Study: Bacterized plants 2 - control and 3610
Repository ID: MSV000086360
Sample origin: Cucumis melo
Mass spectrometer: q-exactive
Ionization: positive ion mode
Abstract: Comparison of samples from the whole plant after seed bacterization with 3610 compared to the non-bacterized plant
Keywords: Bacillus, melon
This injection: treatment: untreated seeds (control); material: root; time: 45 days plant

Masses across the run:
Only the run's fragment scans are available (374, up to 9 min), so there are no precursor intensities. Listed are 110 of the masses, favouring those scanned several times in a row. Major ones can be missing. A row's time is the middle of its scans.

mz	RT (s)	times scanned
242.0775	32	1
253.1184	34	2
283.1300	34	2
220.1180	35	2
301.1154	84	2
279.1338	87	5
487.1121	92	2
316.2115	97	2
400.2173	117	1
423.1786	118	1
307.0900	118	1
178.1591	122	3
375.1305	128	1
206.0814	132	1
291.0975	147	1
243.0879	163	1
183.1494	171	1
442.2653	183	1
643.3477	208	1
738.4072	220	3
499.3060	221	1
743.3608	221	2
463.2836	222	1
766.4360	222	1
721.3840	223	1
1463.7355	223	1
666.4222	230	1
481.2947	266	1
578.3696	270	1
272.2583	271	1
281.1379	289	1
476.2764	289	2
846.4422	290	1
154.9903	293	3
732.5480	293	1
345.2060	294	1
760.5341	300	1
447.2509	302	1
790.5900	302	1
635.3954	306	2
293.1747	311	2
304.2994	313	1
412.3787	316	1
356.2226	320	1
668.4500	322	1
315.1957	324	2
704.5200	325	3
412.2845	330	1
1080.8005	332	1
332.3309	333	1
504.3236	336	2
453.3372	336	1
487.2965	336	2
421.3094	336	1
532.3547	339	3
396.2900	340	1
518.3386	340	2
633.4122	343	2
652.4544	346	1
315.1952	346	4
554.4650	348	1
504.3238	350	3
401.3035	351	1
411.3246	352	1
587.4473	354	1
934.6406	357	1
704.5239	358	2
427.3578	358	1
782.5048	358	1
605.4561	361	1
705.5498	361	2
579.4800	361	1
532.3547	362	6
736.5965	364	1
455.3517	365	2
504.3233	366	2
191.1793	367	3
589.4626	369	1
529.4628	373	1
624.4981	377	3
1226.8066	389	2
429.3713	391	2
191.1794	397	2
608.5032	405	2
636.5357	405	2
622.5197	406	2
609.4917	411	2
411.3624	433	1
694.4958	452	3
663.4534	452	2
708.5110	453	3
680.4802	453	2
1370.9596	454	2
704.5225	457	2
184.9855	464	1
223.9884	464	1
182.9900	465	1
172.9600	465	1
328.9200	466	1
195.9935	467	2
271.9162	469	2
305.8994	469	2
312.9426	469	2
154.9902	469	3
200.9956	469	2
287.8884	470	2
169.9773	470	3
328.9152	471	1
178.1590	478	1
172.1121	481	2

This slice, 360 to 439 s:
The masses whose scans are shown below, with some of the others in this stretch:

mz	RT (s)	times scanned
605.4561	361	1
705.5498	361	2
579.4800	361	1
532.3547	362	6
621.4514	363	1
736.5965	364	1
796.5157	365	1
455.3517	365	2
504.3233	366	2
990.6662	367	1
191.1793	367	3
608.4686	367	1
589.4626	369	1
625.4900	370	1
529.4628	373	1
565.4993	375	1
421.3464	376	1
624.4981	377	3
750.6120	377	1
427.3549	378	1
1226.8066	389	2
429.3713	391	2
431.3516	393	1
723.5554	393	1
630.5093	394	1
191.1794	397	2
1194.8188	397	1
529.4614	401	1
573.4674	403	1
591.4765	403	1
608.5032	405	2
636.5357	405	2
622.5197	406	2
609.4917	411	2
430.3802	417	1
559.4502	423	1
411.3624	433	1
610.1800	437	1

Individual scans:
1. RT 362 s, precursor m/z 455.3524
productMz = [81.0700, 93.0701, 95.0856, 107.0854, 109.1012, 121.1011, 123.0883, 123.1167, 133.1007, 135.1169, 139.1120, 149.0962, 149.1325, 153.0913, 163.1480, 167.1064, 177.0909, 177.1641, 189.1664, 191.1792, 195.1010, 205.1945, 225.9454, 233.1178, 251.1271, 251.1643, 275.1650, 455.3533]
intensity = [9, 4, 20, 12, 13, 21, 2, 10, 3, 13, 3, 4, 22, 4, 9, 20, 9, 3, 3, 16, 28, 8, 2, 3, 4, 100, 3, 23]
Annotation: Ion formula C30H47O3+; adduct and structure open. (p = 1.00).
Ranked candidates for C30H46O3 [M+H]+:
  CC1=CCCC2(CC(CC(C)C)C3=C(O2)C(C)(C)C(=O)C(C)(C)C3=O)C2CC(C)(C)C2CC1: 0.20
  C=C1CCCC2(C)OC3=C(C(=O)C(C)(C)C(=O)C3(C)C)C(CC(C)C)C2CC2C1CC2(C)C: 0.16
  CC(C)CC1C2=C(OC3(C)C=C4C(C(C)C)CCC(C)C4CC13)C(C)(C)C(=O)C(C)(C)C2=O: 0.12
  C=C1CCC2C(CC(C)C)C3=C(OC2(C)CCC2C1CC2(C)C)C(C)(C)C(=O)C(C)(C)C3=O: 0.07
  not listed: 0.45
Peaks:
  81.0700: C6H9+
  93.0701: C7H9+
  95.0856: C7H11+
  107.0854: C8H11+
  109.1012: C8H13+
  121.1011: C9H13+
  123.1167: C9H15+
  135.1169: C10H15+
  149.1325: C11H17+
  153.0913: C9H13O2+
  163.1480: C12H19+
  167.1064: C10H15O2+
  177.0909: C11H13O2+
  191.1792: C14H23+
  195.1010: C11H15O3+
  205.1945: C15H25+
  251.1643: C15H23O3+
  455.3533: C30H47O3+ precursor

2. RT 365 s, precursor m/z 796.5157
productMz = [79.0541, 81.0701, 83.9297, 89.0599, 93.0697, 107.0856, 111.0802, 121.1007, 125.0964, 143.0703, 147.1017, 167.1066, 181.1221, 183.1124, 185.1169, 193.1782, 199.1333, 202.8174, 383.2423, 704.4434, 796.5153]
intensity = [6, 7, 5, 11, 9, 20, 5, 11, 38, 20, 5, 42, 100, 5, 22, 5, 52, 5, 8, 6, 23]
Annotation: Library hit: Trinactin; C43H70O12; [M+NH4]+; CCC1CC2CCC(O2)C(C)C(=O)OC(CC)CC2CCC(O2)C(C)C(=O)OC(CC)CC2CCC(O2)C(C)C(=O)OC(C)CC2CCC(O2)C(C)C(=O)O1. Class: Phenylpropanoids and polyketides > Macrolides and analogues.
Peaks:
  81.0701: C6H9+
  93.0697: C7H9+
  107.0856: C8H11+
  111.0802: C7H11O+
  121.1007: C9H13+
  125.0964: C8H13O+
  143.0703: C7H11O3+
  167.1066: C10H15O2+
  181.1221: C11H17O2+
  185.1169: C10H17O3+
  199.1333: C11H19O3+
  383.2423: C21H35O6+
  796.5153: C43H74NO12+ precursor

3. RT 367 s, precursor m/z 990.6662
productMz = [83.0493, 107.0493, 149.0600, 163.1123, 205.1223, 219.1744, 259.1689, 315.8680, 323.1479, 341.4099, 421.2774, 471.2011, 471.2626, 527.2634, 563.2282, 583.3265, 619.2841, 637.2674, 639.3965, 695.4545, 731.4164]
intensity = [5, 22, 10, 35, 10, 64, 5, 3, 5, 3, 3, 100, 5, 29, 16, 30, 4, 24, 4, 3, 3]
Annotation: Fragments with one fitting formula: 163.1123 C11H15O+, 107.0493 C7H7O+, 83.0493 C5H7O+. No confident formula. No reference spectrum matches.

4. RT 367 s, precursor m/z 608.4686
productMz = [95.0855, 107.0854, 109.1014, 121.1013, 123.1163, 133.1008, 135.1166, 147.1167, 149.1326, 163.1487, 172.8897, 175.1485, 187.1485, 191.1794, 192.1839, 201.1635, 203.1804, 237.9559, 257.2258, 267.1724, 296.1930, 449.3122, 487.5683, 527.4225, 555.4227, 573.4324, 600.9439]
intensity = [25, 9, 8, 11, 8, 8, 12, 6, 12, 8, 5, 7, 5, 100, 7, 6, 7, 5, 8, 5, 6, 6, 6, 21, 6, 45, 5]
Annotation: Ion formula probably C39H62NO4+. (p = 0.54).
Peaks:
  95.0855: C7H11+
  107.0854: C8H11+
  109.1014: C8H13+
  121.1013: C9H13+
  123.1163: C9H15+
  133.1008: C10H13+
  135.1166: C10H15+
  147.1167: C11H15+
  149.1326: C11H17+
  163.1487: C12H19+
  175.1485: C13H19+
  187.1485: C14H19+
  191.1794: C14H23+
  201.1635: C15H21+
  203.1804: C15H23+
  257.2258: C19H29+
  527.4225: C38H55O+
  555.4227: C39H55O2+ loss of 2 H2O + NH3
  573.4324: C39H57O3+ loss of H2O + NH3

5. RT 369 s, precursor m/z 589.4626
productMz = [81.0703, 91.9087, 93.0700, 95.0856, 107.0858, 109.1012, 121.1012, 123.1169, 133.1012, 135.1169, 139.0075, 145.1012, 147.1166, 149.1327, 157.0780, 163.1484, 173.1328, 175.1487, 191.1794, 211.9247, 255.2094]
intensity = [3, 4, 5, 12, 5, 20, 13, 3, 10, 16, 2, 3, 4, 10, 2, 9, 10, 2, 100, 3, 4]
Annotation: Ion formula C40H61O3+; adduct and structure open. (p = 0.93).
Peaks:
  93.0700: C7H9+
  95.0856: C7H11+
  107.0858: C8H11+
  109.1012: C8H13+
  121.1012: C9H13+
  133.1012: C10H13+
  135.1169: C10H15+
  149.1327: C11H17+
  163.1484: C12H19+
  173.1328: C13H17+
  191.1794: C14H23+
  255.2094: C19H27+

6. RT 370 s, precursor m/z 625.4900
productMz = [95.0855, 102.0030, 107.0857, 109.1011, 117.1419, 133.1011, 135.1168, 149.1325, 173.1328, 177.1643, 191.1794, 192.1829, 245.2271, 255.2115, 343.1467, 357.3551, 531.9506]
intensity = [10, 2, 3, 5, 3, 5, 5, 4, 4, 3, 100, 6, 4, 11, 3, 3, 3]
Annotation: Fragments with one fitting formula: 135.1168 C10H15+, 109.1011 C8H13+, 95.0855 C7H11+. Ranked ion formulas (unconfirmed): C33H69O10+ 0.37. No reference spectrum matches.

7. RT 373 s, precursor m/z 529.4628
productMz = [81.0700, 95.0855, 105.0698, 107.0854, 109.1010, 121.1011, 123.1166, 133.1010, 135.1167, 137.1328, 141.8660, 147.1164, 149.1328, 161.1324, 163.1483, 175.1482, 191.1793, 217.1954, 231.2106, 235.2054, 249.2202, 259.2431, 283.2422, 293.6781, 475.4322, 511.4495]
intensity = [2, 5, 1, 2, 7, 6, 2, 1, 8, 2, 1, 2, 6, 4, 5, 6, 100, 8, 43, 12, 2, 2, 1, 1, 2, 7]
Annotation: Ion formula probably C35H61O3+. (p = 0.90). Likely class: Prenol lipids.
Peaks:
  95.0855: C7H11+
  109.1010: C8H13+
  121.1011: C9H13+
  135.1167: C10H15+
  149.1328: C11H17+
  161.1324: C12H17+
  163.1483: C12H19+
  175.1482: C13H19+
  191.1793: C14H23+
  217.1954: C16H25+
  231.2106: C17H27+
  235.2054: C16H27O+
  511.4495: C35H59O2+ loss of H2O

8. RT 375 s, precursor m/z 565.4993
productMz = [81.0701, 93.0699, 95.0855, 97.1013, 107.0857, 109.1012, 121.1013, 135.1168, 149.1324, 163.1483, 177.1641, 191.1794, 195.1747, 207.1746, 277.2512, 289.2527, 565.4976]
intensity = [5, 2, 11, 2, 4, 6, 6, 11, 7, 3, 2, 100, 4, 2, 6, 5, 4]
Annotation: Formula C39H64O2 ([M+H]+), rings plus double bonds: 8. No structure assigned.
Peaks:
  81.0701: C6H9+
  95.0855: C7H11+
  107.0857: C8H11+
  109.1012: C8H13+
  121.1013: C9H13+
  135.1168: C10H15+
  149.1324: C11H17+
  191.1794: C14H23+
  277.2512: C19H33O+
  289.2527: C20H33O+
  565.4976: C39H65O2+ precursor

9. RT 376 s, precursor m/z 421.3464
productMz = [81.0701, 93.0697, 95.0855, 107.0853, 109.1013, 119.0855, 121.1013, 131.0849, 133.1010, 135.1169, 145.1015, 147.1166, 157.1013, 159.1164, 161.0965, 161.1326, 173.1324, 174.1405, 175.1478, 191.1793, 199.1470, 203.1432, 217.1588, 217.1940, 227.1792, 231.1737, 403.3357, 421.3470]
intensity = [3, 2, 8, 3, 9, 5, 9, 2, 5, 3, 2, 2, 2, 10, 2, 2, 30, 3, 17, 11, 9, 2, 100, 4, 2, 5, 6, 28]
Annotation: Ion formula C30H45O+; adduct and structure open. (p = 0.99). Likely class: Prenol lipids.
Peaks:
  95.0855: C7H11+
  109.1013: C8H13+
  119.0855: C9H11+
  121.1013: C9H13+
  133.1010: C10H13+
  159.1164: C12H15+
  173.1324: C13H17+
  175.1478: C13H19+
  191.1793: C14H23+
  199.1470: C15H19+
  217.1588: C15H21O+
  217.1940: C16H25+
  231.1737: C16H23O+
  403.3357: C30H43+ loss of H2O
  421.3470: C30H45O+ precursor

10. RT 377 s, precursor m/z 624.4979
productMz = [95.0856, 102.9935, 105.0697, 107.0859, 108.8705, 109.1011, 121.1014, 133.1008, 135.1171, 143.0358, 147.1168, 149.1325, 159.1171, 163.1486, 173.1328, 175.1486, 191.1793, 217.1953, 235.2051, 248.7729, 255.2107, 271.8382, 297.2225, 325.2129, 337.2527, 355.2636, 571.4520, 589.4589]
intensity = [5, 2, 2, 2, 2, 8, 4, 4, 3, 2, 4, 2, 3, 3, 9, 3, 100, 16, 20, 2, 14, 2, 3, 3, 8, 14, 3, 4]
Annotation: Ion C40H66NO4+, likely [M+NH4]+ of C40H62O4; structure open. (p = 0.72). Likely class: Prenol lipids.
Peaks:
  95.0856: C7H11+
  109.1011: C8H13+
  147.1168: C11H15+
  173.1328: C13H17+
  191.1793: C14H23+
  217.1953: C16H25+
  235.2051: C16H27O+
  255.2107: C19H27+
  337.2527: C24H33O+
  355.2636: C24H35O2+
  589.4589: C40H61O3+ loss of H2O + NH3

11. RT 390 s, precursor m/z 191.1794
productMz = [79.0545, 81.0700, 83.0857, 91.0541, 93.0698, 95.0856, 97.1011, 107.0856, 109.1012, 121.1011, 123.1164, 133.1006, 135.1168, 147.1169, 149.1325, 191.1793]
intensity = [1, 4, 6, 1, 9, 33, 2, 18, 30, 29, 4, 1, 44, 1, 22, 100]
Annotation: Ion formula C14H23+; adduct and structure open. (p = 1.00).
Peaks:
  81.0700: C6H9+
  83.0857: C6H11+
  93.0698: C7H9+ loss of C7H14
  95.0856: C7H11+ loss of C7H12
  97.1011: C7H13+ loss of C7H10
  107.0856: C8H11+ loss of C6H12
  109.1012: C8H13+ loss of C6H10
  121.1011: C9H13+ loss of C5H10
  123.1164: C9H15+ loss of C5H8
  135.1168: C10H15+ loss of C4H8
  149.1325: C11H17+ loss of C3H6
  191.1793: C14H23+ precursor

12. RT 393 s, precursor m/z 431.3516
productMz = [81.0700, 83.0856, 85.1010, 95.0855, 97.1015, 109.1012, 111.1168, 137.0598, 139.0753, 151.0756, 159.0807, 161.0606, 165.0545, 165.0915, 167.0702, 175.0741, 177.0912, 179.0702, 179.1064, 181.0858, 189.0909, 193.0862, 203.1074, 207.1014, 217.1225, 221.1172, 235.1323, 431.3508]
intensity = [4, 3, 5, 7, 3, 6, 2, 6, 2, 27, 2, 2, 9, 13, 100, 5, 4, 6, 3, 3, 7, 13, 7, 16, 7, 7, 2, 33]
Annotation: Ion C28H47O3+, likely [M+H]+ of C28H46O3; structure open. (p = 0.75).
Ranked candidates for C28H46O3 [M+H]+:
  CC(=CCC1=C(O)C(C)=C(C)C(=O)C1=O)CCCC(C)CCCC(C)CCCC(C)C: 0.25
  CC1=C(C)C2=C(CCC(C)(CCCC(C)CCCC(C)CCCC(C)C)O2)C(=O)C1=O: 0.19
  2-hexadecyl-2,7,8-trimethyl-3,4-dihydrochromene-5,6-dione, CCCCCCCCCCCCCCCCC1(C)CCC2=C(O1)C(C)=C(C)C(=O)C2=O: 0.03
  not listed: 0.53
Peaks:
  85.1010: C6H13+
  95.0855: C7H11+
  109.1012: C8H13+
  137.0598: C8H9O2+
  151.0756: C9H11O2+
  165.0545: C9H9O3+
  165.0915: C10H13O2+
  167.0702: C9H11O3+
  179.0702: C10H11O3+
  189.0909: C12H13O2+
  193.0862: C11H13O3+
  203.1074: C13H15O2+
  207.1014: C12H15O3+
  217.1225: C14H17O2+
  221.1172: C13H17O3+
  431.3508: C28H47O3+ precursor

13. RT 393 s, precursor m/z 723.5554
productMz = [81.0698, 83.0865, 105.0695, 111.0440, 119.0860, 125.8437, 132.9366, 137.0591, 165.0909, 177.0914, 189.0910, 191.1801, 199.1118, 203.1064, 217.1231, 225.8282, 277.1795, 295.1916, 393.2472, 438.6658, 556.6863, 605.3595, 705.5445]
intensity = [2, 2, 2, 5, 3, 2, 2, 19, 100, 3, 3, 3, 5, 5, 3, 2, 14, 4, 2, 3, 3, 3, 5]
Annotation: Ranked ion formulas (unconfirmed): C46H75O6+ 0.78; C41H75N2O8+ 0.14. If right, neutral C46H74O6, [M+H]+. If C46H75O6+: assigned product ions: 705.5445 C46H73O5+, 295.1916 C17H27O4+, 277.1795 C17H25O3+, 203.1064 C13H15O2+, 199.1118 C14H15O+, 165.0909 C10H13O2+, 137.0591 C8H9O2+, 111.0440 C6H7O2+. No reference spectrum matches.

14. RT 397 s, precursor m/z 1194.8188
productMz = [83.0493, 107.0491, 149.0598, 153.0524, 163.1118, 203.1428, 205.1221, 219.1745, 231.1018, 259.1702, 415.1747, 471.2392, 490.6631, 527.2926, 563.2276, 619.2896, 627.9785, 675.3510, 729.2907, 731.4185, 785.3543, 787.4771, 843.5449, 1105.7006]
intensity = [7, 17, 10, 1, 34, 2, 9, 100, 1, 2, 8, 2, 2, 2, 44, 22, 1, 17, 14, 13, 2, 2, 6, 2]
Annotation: [M+NH4]+ of C73H108O12, probably Antioxidant 1010, CC(C)(C)c1cc(CCC(=O)OCC(COC(=O)CCc2cc(C(C)(C)C)c(O)c(C(C)(C)C)c2)(COC(=O)CCc2cc(C(C)(C)C)c(O)c(C(C)(C)C)c2)COC(=O)CCc2cc(C(C)(C)C)c(O)c(C(C)(C)C)c2)cc(C(C)(C)C)c1O. (p = 0.85).
Ranked candidates for C73H108O12 [M+NH4]+:
  Antioxidant 1010, CC(C)(C)c1cc(CCC(=O)OCC(COC(=O)CCc2cc(C(C)(C)C)c(O)c(C(C)(C)C)c2)(COC(=O)CCc2cc(C(C)(C)C)c(O)c(C(C)(C)C)c2)COC(=O)CCc2cc(C(C)(C)C)c(O)c(C(C)(C)C)c2)cc(C(C)(C)C)c1O: 0.85
  not listed: 0.15
Peaks:
  83.0493: C5H7O+
  107.0491: C7H7O+ hydroxybenzyl
  149.0598: C9H9O2+
  163.1118: C11H15O+
  205.1221: C13H17O2+
  219.1745: C15H23O+
  415.1747: C23H27O7+
  675.3510: C40H51O9+
  729.2907: C41H45O12+

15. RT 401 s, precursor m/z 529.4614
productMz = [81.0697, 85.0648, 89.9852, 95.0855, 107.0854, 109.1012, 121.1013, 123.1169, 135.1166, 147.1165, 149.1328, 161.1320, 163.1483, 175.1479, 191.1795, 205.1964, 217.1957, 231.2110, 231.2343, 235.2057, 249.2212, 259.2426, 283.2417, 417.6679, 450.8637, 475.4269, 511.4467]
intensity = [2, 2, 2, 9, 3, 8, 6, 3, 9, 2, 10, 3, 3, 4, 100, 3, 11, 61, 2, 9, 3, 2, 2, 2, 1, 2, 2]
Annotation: Ion formula probably C35H61O3+. (p = 0.90). Likely class: Prenol lipids.
Peaks:
  95.0855: C7H11+
  109.1012: C8H13+
  121.1013: C9H13+
  135.1166: C10H15+
  149.1328: C11H17+
  191.1795: C14H23+
  217.1957: C16H25+
  231.2110: C17H27+
  235.2057: C16H27O+

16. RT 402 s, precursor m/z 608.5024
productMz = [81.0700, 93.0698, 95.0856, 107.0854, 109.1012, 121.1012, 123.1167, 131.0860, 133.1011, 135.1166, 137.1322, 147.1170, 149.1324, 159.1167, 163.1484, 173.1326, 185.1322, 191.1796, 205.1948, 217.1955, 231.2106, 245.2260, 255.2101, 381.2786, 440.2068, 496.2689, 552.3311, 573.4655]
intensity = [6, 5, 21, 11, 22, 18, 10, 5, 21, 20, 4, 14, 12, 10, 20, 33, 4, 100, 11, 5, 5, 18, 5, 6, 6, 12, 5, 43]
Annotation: Ion C40H66NO3+, likely [M+NH4]+ of C40H62O3; structure open. (p = 0.98). Likely class: Prenol lipids.
Ranked candidates for C40H62O3 [M+NH4]+:
  C=C1CCC2C(C)(C)CCCC2(C)C1CC=C(C=O)CC1OC(CC2C(=C)CCC3C(C)(C)CCCC23C)C2COCC12 (in silico): 0.05
  C=C1CCC2C(C)(C)CCCC2(C)C1CCC1=CCC(C(=O)CCC2C(=C)CCC3C(C)(C(=O)OC)CCCC23C)CC1: 0.05
  not listed: 0.90
Peaks:
  81.0700: C6H9+
  93.0698: C7H9+
  95.0856: C7H11+
  107.0854: C8H11+
  109.1012: C8H13+
  121.1012: C9H13+
  123.1167: C9H15+
  131.0860: C10H11+
  133.1011: C10H13+
  135.1166: C10H15+
  137.1322: C10H17+
  147.1170: C11H15+
  149.1324: C11H17+
  159.1167: C12H15+
  163.1484: C12H19+
  173.1326: C13H17+
  185.1322: C14H17+
  191.1796: C14H23+
  205.1948: C15H25+
  217.1955: C16H25+
  231.2106: C17H27+
  245.2260: C18H29+
  255.2101: C19H27+
  381.2786: C26H37O2+
  573.4655: C40H61O2+ loss of H2O + NH3

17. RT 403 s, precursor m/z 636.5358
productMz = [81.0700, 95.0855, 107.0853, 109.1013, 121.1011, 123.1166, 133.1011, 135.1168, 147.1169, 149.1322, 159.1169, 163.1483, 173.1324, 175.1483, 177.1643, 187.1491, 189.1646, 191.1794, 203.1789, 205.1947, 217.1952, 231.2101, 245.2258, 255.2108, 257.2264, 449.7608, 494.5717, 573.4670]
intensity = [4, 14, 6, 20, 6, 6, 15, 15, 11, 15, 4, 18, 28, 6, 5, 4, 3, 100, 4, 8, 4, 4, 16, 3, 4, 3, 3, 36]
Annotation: Ranked ion formulas (unconfirmed): C42H70NO3+ 0.79. If C42H70NO3+: fragments: 573.4670 C40H61O2+, 257.2264 C19H29+, 245.2258 C18H29+, 231.2101 C17H27+, 205.1947 C15H25+, 203.1789 C15H23+, 191.1794 C14H23+, 177.1643 C13H21+, 175.1483 C13H19+, 173.1324 C13H17+, 163.1483 C12H19+, 159.1169 C12H15+, 149.1322 C11H17+, 147.1169 C11H15+, 135.1168 C10H15+, 133.1011 C10H13+, 123.1166 C9H15+, 121.1011 C9H13+, 109.1013 C8H13+, 107.0853 C8H11+, 95.0855 C7H11+. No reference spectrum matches.

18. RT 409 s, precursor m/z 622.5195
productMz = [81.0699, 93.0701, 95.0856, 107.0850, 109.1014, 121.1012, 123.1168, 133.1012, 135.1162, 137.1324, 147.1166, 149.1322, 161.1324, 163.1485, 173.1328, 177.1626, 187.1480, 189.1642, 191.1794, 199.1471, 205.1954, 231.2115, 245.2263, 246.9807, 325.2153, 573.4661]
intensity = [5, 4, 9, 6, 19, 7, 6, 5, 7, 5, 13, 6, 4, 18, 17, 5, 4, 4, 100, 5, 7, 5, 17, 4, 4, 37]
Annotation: Ion formula C41H68NO3+; adduct and structure open. (p = 0.97). Likely class: Prenol lipids.
Peaks:
  81.0699: C6H9+
  95.0856: C7H11+
  107.0850: C8H11+
  109.1014: C8H13+
  121.1012: C9H13+
  123.1168: C9H15+
  133.1012: C10H13+
  135.1162: C10H15+
  137.1324: C10H17+
  147.1166: C11H15+
  149.1322: C11H17+
  161.1324: C12H17+
  163.1485: C12H19+
  173.1328: C13H17+
  187.1480: C14H19+
  189.1642: C14H21+
  191.1794: C14H23+
  199.1471: C15H19+
  205.1954: C15H25+
  231.2115: C17H27+
  245.2263: C18H29+
  573.4661: C40H61O2+

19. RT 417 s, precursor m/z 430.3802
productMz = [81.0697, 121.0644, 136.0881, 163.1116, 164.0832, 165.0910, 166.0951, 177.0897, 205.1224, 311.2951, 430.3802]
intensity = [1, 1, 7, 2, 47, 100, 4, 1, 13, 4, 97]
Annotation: Ranked ion formulas (unconfirmed): C25H53NO2P+ 0.10. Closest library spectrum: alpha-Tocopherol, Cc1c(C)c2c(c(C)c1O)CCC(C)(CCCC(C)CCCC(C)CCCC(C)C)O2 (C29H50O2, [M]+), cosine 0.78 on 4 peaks; too weak to name it.

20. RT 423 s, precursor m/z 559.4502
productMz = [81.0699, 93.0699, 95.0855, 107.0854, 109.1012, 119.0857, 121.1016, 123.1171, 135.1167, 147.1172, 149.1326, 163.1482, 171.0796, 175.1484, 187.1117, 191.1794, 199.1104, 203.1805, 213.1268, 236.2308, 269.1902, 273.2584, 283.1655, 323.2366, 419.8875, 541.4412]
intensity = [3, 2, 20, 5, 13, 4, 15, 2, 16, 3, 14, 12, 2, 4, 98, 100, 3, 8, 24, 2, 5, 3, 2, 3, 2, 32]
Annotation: Formula only (level 4): ion C39H59O2+; adduct uncertain.
Peaks:
  95.0855: C7H11+
  107.0854: C8H11+
  109.1012: C8H13+
  119.0857: C9H11+
  121.1016: C9H13+
  135.1167: C10H15+
  149.1326: C11H17+
  163.1482: C12H19+
  187.1117: C13H15O+
  191.1794: C14H23+
  203.1805: C15H23+
  213.1268: C15H17O+
  269.1902: C19H25O+
  541.4412: C39H57O+ loss of H2O

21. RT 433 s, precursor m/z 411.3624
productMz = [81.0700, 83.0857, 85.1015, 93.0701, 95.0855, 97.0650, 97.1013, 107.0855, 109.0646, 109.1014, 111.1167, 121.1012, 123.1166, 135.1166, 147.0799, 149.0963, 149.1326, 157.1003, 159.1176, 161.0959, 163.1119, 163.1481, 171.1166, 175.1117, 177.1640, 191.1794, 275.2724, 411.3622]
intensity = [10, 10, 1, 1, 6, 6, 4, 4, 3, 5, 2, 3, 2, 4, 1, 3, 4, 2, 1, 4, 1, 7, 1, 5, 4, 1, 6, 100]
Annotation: Ion C29H47O+, likely [M+H]+ of C29H46O; structure open. (p = 0.80). Likely class: Steroids and steroid derivatives.
Ranked candidates for C29H46O [M+H]+:
  Stigmasta-4,6-dien-3-one, CCC(CCC(C)C1CCC2C3C=CC4=CC(=O)CCC4(C)C3CCC12C)C(C)C: 0.40
  Stigmasta-3,5-dien-7-one, CCC(CCC(C)C1CCC2C3C(=O)C=C4C=CCCC4(C)C3CCC12C)C(C)C: 0.06
  CCC(CCC(C)C1CCC2C3CC(=O)C4=CC=CCC4(C)C3CCC12C)C(C)C: 0.04
  not listed: 0.50
Peaks:
  81.0700: C6H9+
  83.0857: C6H11+
  85.1015: C6H13+
  93.0701: C7H9+
  95.0855: C7H11+
  97.0650: C6H9O+
  97.1013: C7H13+
  107.0855: C8H11+
  109.0646: C7H9O+
  109.1014: C8H13+
  111.1167: C8H15+
  121.1012: C9H13+
  123.1166: C9H15+
  135.1166: C10H15+
  147.0799: C10H11O+
  149.0963: C10H13O+
  149.1326: C11H17+
  157.1003: C12H13+
  159.1176: C12H15+
  161.0959: C11H13O+
  163.1119: C11H15O+
  163.1481: C12H19+
  171.1166: C13H15+
  175.1117: C12H15O+
  177.1640: C13H21+
  191.1794: C14H23+
  275.2724: C20H35+
  411.3622: C29H47O+ precursor

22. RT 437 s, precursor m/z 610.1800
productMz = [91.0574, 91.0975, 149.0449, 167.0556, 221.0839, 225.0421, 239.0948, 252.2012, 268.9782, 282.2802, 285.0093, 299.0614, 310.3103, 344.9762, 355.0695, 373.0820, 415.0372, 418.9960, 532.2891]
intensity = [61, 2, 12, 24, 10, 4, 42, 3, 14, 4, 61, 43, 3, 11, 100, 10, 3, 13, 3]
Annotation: Reads as siloxane background ion. (p = 0.95)

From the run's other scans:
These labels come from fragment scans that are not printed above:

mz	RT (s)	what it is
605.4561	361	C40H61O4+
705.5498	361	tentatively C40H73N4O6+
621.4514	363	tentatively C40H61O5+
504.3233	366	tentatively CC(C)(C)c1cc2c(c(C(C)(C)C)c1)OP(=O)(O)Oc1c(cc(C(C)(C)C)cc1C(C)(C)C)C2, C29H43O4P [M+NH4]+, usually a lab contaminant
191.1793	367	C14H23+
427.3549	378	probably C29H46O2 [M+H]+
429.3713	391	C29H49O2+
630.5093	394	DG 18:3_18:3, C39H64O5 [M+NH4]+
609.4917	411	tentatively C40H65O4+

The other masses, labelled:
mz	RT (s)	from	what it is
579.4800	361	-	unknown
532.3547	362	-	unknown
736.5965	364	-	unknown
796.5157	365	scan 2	putatively Trinactin, C43H70O12 [M+NH4]+
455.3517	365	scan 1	C30H47O3+
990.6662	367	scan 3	unknown
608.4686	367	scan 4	tentatively C39H62NO4+
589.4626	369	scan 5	C40H61O3+
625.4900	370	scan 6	unknown
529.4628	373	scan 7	tentatively C35H61O3+
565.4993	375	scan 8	probably C39H64O2 [M+H]+
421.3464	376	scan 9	C30H45O+
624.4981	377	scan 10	probably C40H62O4 [M+NH4]+
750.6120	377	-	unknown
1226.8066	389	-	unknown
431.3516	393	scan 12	probably C28H46O3 [M+H]+
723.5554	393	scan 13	unknown
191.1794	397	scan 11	C14H23+
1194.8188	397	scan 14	likely Antioxidant 1010, C73H108O12 [M+NH4]+, usually a lab contaminant
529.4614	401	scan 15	tentatively C35H61O3+
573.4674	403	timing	probably [M+H-H2O]+ of the molecule that gives 608.5032 (C40H62O3)
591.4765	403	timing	probably [M+H]+ of the molecule that gives 608.5032 (C40H62O3)
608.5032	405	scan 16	probably C40H62O3 [M+NH4]+
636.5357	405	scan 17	unknown
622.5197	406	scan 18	C41H68NO3+
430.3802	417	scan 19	unknown
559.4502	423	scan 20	C39H59O2+
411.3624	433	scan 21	probably C29H46O [M+H]+
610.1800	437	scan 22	probably a siloxane background ion

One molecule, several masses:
- At 405 s, 3 masses probably come from one molecule, C40H62O3: 608.5032 [M+NH4]+, 591.4765 [M+H]+ and 573.4674 [M+H-H2O]+.